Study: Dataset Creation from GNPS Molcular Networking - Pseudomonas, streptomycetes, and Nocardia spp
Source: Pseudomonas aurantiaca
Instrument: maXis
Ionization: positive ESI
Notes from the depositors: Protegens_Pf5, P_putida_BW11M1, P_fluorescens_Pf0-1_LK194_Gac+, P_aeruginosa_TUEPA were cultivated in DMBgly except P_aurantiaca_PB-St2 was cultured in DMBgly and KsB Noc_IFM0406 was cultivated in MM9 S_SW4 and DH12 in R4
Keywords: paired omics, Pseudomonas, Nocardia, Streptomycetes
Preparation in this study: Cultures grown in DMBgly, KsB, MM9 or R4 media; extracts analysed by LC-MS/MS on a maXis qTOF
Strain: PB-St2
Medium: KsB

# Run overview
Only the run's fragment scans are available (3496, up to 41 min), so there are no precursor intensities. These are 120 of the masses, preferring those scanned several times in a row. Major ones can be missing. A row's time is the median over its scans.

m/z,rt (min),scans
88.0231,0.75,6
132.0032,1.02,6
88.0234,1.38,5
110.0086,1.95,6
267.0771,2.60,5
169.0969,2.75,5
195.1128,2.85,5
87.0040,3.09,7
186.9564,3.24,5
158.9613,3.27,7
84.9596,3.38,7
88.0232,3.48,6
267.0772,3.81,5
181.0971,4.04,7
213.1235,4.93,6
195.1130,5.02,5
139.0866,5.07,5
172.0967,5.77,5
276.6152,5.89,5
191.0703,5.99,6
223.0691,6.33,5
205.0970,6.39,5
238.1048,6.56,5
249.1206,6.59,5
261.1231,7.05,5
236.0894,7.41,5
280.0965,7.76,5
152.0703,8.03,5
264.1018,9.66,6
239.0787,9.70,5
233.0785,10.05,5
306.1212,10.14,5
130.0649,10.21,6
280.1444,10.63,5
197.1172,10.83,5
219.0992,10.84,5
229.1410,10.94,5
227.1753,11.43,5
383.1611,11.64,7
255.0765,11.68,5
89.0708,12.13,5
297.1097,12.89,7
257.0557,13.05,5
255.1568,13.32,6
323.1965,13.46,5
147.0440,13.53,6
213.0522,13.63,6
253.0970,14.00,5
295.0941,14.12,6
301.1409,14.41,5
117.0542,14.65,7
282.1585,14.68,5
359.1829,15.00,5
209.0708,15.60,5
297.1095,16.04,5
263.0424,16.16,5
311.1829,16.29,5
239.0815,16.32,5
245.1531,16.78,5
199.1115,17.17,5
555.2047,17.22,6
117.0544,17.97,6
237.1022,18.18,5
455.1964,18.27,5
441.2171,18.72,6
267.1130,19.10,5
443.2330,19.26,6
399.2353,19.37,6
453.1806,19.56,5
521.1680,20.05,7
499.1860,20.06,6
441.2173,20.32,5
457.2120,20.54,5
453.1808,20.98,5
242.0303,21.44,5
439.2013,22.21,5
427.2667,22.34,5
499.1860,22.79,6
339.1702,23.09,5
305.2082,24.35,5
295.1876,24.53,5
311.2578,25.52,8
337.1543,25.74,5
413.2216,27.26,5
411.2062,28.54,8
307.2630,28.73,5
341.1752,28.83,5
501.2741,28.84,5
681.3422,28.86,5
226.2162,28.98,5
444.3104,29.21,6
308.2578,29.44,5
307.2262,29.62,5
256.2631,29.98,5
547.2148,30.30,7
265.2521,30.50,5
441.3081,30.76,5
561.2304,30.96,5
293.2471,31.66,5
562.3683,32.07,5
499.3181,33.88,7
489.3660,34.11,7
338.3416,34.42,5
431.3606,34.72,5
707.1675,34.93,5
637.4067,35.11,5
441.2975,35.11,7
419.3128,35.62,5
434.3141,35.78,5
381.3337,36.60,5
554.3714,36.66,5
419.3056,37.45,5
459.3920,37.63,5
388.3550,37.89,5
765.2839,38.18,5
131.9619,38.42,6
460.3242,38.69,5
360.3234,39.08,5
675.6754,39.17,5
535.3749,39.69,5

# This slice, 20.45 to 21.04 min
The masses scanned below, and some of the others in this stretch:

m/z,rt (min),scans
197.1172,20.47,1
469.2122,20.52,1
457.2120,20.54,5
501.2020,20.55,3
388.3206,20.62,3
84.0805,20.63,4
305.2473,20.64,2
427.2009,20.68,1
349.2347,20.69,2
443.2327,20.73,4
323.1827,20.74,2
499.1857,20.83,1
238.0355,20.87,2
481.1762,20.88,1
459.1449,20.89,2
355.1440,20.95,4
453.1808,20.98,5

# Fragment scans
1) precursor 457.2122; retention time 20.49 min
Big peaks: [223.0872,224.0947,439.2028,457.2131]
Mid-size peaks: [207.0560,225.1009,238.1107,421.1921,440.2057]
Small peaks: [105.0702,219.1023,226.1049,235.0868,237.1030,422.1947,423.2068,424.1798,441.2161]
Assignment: Tentative composition C28H29N2O4+. (p = 0.88).
Assigned peaks: m/z 457.2131 C28H29N2O4+ precursor | m/z 439.2028 C28H27N2O3+ | m/z 421.1921 C28H25N2O2+ | m/z 237.1030 C15H13N2O+ | m/z 235.0868 C15H11N2O+ | m/z 224.0947 C14H12N2O+• | m/z 223.0872 C14H11N2O+ | m/z 219.1023 C13H15O3+ | m/z 207.0560 C13H7N2O+ | m/z 105.0702 C8H9+

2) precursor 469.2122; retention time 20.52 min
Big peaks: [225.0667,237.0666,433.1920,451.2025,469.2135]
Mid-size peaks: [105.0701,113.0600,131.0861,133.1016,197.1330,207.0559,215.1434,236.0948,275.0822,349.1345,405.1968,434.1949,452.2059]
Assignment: Composition C29H29N2O4+; not identified further. (p = 0.94).
Assigned peaks: m/z 469.2135 C29H29N2O4+ precursor | m/z 451.2025 C29H27N2O3+ | m/z 433.1920 C29H25N2O2+ | m/z 405.1968 C28H25N2O+ | m/z 349.1345 C24H17N2O+ | m/z 275.0822 C17H11N2O2+ | m/z 237.0666 C14H9N2O2+ | m/z 236.0948 C15H12N2O+• | m/z 225.0667 C13H9N2O2+ | m/z 215.1434 C15H19O+ | m/z 207.0559 C13H7N2O+ | m/z 197.1330 C15H17+ | m/z 133.1016 C10H13+ | m/z 131.0861 C10H11+ | m/z 113.0600 C6H9O2+ | m/z 105.0701 C8H9+

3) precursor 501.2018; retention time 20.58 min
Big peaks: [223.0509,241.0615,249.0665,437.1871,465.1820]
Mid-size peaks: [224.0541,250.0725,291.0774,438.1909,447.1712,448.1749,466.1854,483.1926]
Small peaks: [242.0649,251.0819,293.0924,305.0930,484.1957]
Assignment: Ion C29H29N2O6+, likely [M+H]+ of C29H28N2O6; structure open. (p = 0.86).
Assigned peaks: m/z 483.1926 C29H27N2O5+ | m/z 465.1820 C29H25N2O4+ | m/z 447.1712 C29H23N2O3+ | m/z 437.1871 C28H25N2O3+ | m/z 305.0930 C18H13N2O3+ | m/z 293.0924 C17H13N2O3+ | m/z 291.0774 C17H11N2O3+ | m/z 251.0819 C15H11N2O2+ | m/z 249.0665 C15H9N2O2+ | m/z 241.0615 C13H9N2O3+ | m/z 223.0509 C13H7N2O2+

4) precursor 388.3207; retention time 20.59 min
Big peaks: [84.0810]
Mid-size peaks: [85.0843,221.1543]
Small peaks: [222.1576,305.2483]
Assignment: Composition C25H42NO2+; not identified further. (p = 0.99).
Assigned peaks: m/z 221.1543 C14H21O2+ | m/z 84.0810 C5H10N+

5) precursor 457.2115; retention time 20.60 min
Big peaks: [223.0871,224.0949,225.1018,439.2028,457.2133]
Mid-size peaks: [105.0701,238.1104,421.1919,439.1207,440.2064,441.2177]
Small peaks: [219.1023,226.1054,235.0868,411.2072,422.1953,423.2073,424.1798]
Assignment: Tentative composition C28H29N2O4+. (p = 0.88).
Assigned peaks: m/z 457.2133 C28H29N2O4+ precursor | m/z 439.2028 C28H27N2O3+ | m/z 421.1919 C28H25N2O2+ | m/z 411.2072 C27H27N2O2+ | m/z 235.0868 C15H11N2O+ | m/z 225.1018 C14H13N2O+ | m/z 224.0949 C14H12N2O+• | m/z 223.0871 C14H11N2O+ | m/z 219.1023 C13H15O3+ | m/z 105.0701 C8H9+

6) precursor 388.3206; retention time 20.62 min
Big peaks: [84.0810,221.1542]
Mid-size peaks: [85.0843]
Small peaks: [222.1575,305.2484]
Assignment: Composition C25H42NO2+; not identified further. (p = 0.99).
Assigned peaks: m/z 305.2484 C20H33O2+ | m/z 221.1542 C14H21O2+ | m/z 84.0810 C5H10N+

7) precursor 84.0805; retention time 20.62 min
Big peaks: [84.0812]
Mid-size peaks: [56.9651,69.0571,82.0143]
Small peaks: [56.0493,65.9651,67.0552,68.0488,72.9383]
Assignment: Composition C5H10N+; not identified further. A better scan would help confirm this.

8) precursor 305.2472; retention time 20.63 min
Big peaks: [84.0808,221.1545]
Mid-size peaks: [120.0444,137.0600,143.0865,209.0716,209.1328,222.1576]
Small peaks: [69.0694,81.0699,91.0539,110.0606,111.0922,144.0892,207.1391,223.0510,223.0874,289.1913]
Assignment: By mass alone: 91.0539 C7H7+, 84.0808 C5H10N+, 81.0699 C6H9+. Commonly read as 84.0808 (lysine or pipecolate immonium), though other structures fit.

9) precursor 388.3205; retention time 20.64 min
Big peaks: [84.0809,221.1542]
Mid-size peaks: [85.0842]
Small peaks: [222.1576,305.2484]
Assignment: Composition C25H42NO2+; not identified further. (p = 0.99).
Assigned peaks: m/z 305.2484 C20H33O2+ | m/z 221.1542 C14H21O2+ | m/z 84.0809 C5H10N+

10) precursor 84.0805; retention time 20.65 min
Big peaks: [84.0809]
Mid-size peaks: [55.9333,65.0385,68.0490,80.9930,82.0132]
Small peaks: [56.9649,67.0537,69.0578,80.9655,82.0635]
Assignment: Tentative composition C5H10N+.

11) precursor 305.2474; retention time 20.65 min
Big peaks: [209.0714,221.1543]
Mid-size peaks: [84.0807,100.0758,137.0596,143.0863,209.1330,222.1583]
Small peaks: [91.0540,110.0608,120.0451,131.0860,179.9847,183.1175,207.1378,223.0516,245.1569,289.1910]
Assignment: By mass alone: 100.0758 C5H10NO+, 84.0807 C5H10N+. Commonly read as 84.0807 (lysine or pipecolate immonium), though other structures fit.

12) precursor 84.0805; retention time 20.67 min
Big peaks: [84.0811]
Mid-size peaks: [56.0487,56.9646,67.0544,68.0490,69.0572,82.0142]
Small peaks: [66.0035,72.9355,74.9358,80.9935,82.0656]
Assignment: Composition C5H10N+; not identified further. (p = 1.00).
Possible structures for C5H9N [M+H]+ (probability): 1-Piperideine, C1=NCCCC1: 11% | 2,2,3-trimethylazirine, CC1=NC1(C)C: 10% | not listed: 79%
Assigned peaks: m/z 84.0811 C5H10N+ precursor | m/z 68.0490 C4H6N+ | m/z 67.0544 C5H7+ | m/z 56.0487 C3H6N+

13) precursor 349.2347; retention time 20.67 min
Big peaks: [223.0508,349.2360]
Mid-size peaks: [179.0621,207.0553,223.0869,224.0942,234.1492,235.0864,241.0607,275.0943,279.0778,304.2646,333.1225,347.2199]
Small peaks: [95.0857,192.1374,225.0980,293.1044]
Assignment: By mass alone: 95.0857 C7H11+.

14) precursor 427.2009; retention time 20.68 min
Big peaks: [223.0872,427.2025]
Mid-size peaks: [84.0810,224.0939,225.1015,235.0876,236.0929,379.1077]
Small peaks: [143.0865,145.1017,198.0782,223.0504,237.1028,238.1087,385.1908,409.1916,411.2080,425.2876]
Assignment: By mass alone: 145.1017 C11H13+, 143.0865 C11H11+, 84.0810 C5H10N+. Commonly read as 84.0810 (lysine or pipecolate immonium), though other structures fit. Ranked ion formulas (unconfirmed): C19H31N4O5S+ 0.11.

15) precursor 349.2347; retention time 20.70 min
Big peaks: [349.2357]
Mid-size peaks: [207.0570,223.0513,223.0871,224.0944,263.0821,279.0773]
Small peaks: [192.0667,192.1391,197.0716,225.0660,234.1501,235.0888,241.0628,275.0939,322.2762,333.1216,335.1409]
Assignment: No confident match or formula.

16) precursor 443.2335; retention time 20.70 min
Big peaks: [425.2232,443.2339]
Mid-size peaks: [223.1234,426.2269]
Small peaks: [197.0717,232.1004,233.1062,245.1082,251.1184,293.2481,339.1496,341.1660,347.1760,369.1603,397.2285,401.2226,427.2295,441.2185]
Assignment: Composition C28H31N2O3+; not identified further. (p = 1.00).
Assigned peaks: m/z 443.2339 C28H31N2O3+ precursor | m/z 425.2232 C28H29N2O2+ | m/z 401.2226 C26H29N2O2+ | m/z 397.2285 C27H29N2O+ | m/z 369.1603 C24H21N2O2+ | m/z 347.1760 C22H23N2O2+ | m/z 341.1660 C23H21N2O+ | m/z 339.1496 C23H19N2O+ | m/z 251.1184 C16H15N2O+ | m/z 232.1004 C16H12N2+• | m/z 223.1234 C15H15N2+ | m/z 197.0717 C12H9N2O+

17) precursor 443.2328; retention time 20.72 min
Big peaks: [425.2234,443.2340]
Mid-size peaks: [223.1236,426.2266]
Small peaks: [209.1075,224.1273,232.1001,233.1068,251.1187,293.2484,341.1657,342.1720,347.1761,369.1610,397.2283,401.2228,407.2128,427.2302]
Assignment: Composition C28H31N2O3+; not identified further. (p = 1.00).
Assigned peaks: m/z 443.2340 C28H31N2O3+ precursor | m/z 425.2234 C28H29N2O2+ | m/z 401.2228 C26H29N2O2+ | m/z 397.2283 C27H29N2O+ | m/z 251.1187 C16H15N2O+ | m/z 223.1236 C15H15N2+

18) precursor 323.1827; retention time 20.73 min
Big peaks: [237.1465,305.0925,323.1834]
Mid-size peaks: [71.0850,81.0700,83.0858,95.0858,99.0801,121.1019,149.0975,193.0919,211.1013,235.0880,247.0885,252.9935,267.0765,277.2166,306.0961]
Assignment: By mass alone: 121.1019 C9H13+, 95.0858 C7H11+, 83.0858 C6H11+, 81.0700 C6H9+.

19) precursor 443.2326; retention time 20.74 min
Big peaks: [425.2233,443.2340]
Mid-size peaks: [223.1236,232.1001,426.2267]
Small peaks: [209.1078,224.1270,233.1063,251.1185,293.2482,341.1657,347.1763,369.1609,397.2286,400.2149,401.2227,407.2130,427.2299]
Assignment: Composition C28H31N2O3+; not identified further. (p = 1.00).
Assigned peaks: m/z 443.2340 C28H31N2O3+ precursor | m/z 425.2233 C28H29N2O2+ | m/z 401.2227 C26H29N2O2+ | m/z 397.2286 C27H29N2O+ | m/z 341.1657 C23H21N2O+ | m/z 251.1185 C16H15N2O+ | m/z 232.1001 C16H12N2+• | m/z 223.1236 C15H15N2+

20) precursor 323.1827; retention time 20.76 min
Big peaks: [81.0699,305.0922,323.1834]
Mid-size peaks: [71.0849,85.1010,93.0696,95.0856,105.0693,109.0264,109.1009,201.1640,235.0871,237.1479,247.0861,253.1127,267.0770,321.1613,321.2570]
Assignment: By mass alone: 109.1009 C8H13+, 95.0856 C7H11+, 93.0696 C7H9+, 85.1010 C6H13+, 81.0699 C6H9+.

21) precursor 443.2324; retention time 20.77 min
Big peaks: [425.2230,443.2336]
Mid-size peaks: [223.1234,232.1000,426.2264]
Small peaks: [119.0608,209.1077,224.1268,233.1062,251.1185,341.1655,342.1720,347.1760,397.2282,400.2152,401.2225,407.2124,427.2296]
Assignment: Composition C28H31N2O3+; not identified further. (p = 1.00).
Assigned peaks: m/z 443.2336 C28H31N2O3+ precursor | m/z 425.2230 C28H29N2O2+ | m/z 401.2225 C26H29N2O2+ | m/z 397.2282 C27H29N2O+ | m/z 341.1655 C23H21N2O+ | m/z 251.1185 C16H15N2O+ | m/z 232.1000 C16H12N2+• | m/z 223.1234 C15H15N2+

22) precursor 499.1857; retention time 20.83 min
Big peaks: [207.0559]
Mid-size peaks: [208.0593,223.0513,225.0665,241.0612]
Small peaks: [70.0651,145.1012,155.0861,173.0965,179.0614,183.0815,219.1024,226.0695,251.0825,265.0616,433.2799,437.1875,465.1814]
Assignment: Ranked ion formulas (unconfirmed): C21H31N4O8S+ 0.08.

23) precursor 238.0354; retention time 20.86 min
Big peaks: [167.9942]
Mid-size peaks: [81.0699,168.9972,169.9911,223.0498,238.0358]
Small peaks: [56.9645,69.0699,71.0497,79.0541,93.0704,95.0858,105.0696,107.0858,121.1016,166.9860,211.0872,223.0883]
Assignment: Tentative composition C11H12NOS2+. (p = 0.58).
Assigned peaks: m/z 238.0358 C11H12NOS2+ precursor | m/z 167.9942 C7H6NS2+ | m/z 107.0858 C8H11+ | m/z 93.0704 C7H9+ | m/z 81.0699 C6H9+ | m/z 79.0541 C6H7+ | m/z 71.0497 C4H7O+

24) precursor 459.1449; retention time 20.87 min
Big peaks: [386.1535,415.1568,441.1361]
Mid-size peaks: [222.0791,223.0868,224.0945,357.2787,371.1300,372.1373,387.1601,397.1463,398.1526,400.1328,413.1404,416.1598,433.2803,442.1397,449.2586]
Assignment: Mass differences fit H2O to 441.1361, CO2 to 415.1568, CH2O2 to 413.1404. Ranked ion formulas (unconfirmed): C28H19N4O3+ 0.32.

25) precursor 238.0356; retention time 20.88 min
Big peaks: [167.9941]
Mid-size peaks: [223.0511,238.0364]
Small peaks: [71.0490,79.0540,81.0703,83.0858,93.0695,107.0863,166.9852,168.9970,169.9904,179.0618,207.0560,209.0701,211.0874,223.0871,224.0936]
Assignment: Tentative composition C11H12NOS2+. (p = 0.58).
Assigned peaks: m/z 238.0364 C11H12NOS2+ precursor | m/z 167.9941 C7H6NS2+ | m/z 107.0863 C8H11+ | m/z 93.0695 C7H9+ | m/z 81.0703 C6H9+ | m/z 71.0490 C4H7O+

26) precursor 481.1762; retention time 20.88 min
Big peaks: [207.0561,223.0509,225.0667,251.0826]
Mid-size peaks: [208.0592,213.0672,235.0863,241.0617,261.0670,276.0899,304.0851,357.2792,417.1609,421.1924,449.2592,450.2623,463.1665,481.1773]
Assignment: Mass differences fit H2O to 463.1665, CH2O2 + H2O to 417.1609. Ranked ion formulas (unconfirmed): C29H25N2O5+ 0.62. If right, neutral C29H24N2O5, [M+H]+. Under C29H25N2O5+: fragments: 463.1665 C29H23N2O4+, 417.1609 C28H21N2O2+, 261.0670 C16H9N2O2+, 251.0826 C15H11N2O2+, 241.0617 C13H9N2O3+, 235.0863 C15H11N2O+, 225.0667 C13H9N2O2+, 223.0509 C13H7N2O2+, 213.0672 C12H9N2O2+, 207.0561 C13H7N2O+.

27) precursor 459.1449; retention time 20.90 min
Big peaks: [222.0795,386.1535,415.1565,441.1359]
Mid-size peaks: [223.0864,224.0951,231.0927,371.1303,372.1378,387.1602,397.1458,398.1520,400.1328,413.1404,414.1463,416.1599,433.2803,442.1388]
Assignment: Mass differences fit H2O to 441.1359, CO2 to 415.1565, CH2O2 to 413.1404. Ranked ion formulas (unconfirmed): C28H19N4O3+ 0.60. If right, neutral C28H18N4O3, [M+H]+. Under C28H19N4O3+: fragment formulas: 441.1359 C28H17N4O2+, 415.1565 C27H19N4O+, 413.1404 C27H17N4O+, 397.1458 C27H17N4+, 387.1602 C26H19N4+, 371.1303 C25H15N4+, 231.0927 C16H11N2+, 223.0864 C14H11N2O+.

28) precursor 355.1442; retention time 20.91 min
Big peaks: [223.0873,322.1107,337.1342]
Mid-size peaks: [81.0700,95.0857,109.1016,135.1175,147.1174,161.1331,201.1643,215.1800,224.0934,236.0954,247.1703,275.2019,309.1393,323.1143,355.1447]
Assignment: Tentative composition C23H19N2O2+.

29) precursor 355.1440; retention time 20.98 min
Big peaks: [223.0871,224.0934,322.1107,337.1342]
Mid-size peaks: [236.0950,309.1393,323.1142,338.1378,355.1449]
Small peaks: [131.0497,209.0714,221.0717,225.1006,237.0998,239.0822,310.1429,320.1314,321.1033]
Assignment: Composition C23H19N2O2+; not identified further. (p = 0.97).
Assigned peaks: m/z 355.1449 C23H19N2O2+ precursor | m/z 337.1342 C23H17N2O+ | m/z 322.1107 C22H14N2O+• | m/z 321.1033 C22H13N2O+ | m/z 309.1393 C22H17N2+ | m/z 239.0822 C14H11N2O2+ | m/z 236.0950 C15H12N2O+• | m/z 223.0871 C14H11N2O+ | m/z 221.0717 C14H9N2O+ | m/z 209.0714 C13H9N2O+ | m/z 131.0497 C9H7O+

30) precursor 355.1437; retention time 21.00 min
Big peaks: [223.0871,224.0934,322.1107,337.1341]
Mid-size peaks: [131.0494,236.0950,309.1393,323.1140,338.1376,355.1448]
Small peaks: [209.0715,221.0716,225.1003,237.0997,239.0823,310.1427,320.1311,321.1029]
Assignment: Composition C23H19N2O2+; not identified further. (p = 0.97).
Assigned peaks: m/z 355.1448 C23H19N2O2+ precursor | m/z 337.1341 C23H17N2O+ | m/z 322.1107 C22H14N2O+• | m/z 321.1029 C22H13N2O+ | m/z 309.1393 C22H17N2+ | m/z 239.0823 C14H11N2O2+ | m/z 236.0950 C15H12N2O+• | m/z 223.0871 C14H11N2O+ | m/z 221.0716 C14H9N2O+ | m/z 209.0715 C13H9N2O+ | m/z 131.0494 C9H7O+

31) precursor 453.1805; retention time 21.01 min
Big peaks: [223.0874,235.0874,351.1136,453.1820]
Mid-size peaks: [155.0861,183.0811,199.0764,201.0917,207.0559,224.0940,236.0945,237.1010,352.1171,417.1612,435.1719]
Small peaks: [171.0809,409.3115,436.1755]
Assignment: Tentative composition C28H25N2O4+. (p = 0.77).
Assigned peaks: m/z 453.1820 C28H25N2O4+ precursor | m/z 435.1719 C28H23N2O3+ | m/z 417.1612 C28H21N2O2+ | m/z 351.1136 C23H15N2O2+ | m/z 237.1010 C12H15NO4+• | m/z 236.0945 C15H12N2O+• | m/z 235.0874 C15H11N2O+ | m/z 224.0940 C14H12N2O+• | m/z 223.0874 C14H11N2O+ | m/z 207.0559 C13H7N2O+ | m/z 201.0917 C13H13O2+ | m/z 199.0764 C13H11O2+ | m/z 183.0811 C13H11O+ | m/z 171.0809 C12H11O+ | m/z 155.0861 C12H11+

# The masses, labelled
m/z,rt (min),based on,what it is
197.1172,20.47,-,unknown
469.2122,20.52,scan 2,C29H29N2O4+
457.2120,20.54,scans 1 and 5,tentatively C28H29N2O4+
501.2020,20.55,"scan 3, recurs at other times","probably C29H28N2O6 [M+H]+ (perhaps background, or a peak's tail)"
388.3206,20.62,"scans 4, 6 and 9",C25H42NO2+
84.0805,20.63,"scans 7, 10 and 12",probably C5H10N+
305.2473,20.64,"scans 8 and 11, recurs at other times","unknown (perhaps background, or a peak's tail)"
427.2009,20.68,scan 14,unknown
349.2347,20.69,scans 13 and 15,unknown
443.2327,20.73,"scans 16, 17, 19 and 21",C28H31N2O3+
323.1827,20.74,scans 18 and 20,unknown
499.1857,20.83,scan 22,unknown
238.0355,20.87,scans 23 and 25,tentatively C11H12NOS2+
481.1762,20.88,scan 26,unknown
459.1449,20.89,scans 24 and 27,unknown
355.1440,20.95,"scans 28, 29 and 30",tentatively C23H19N2O2+
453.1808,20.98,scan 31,tentatively C28H25N2O4+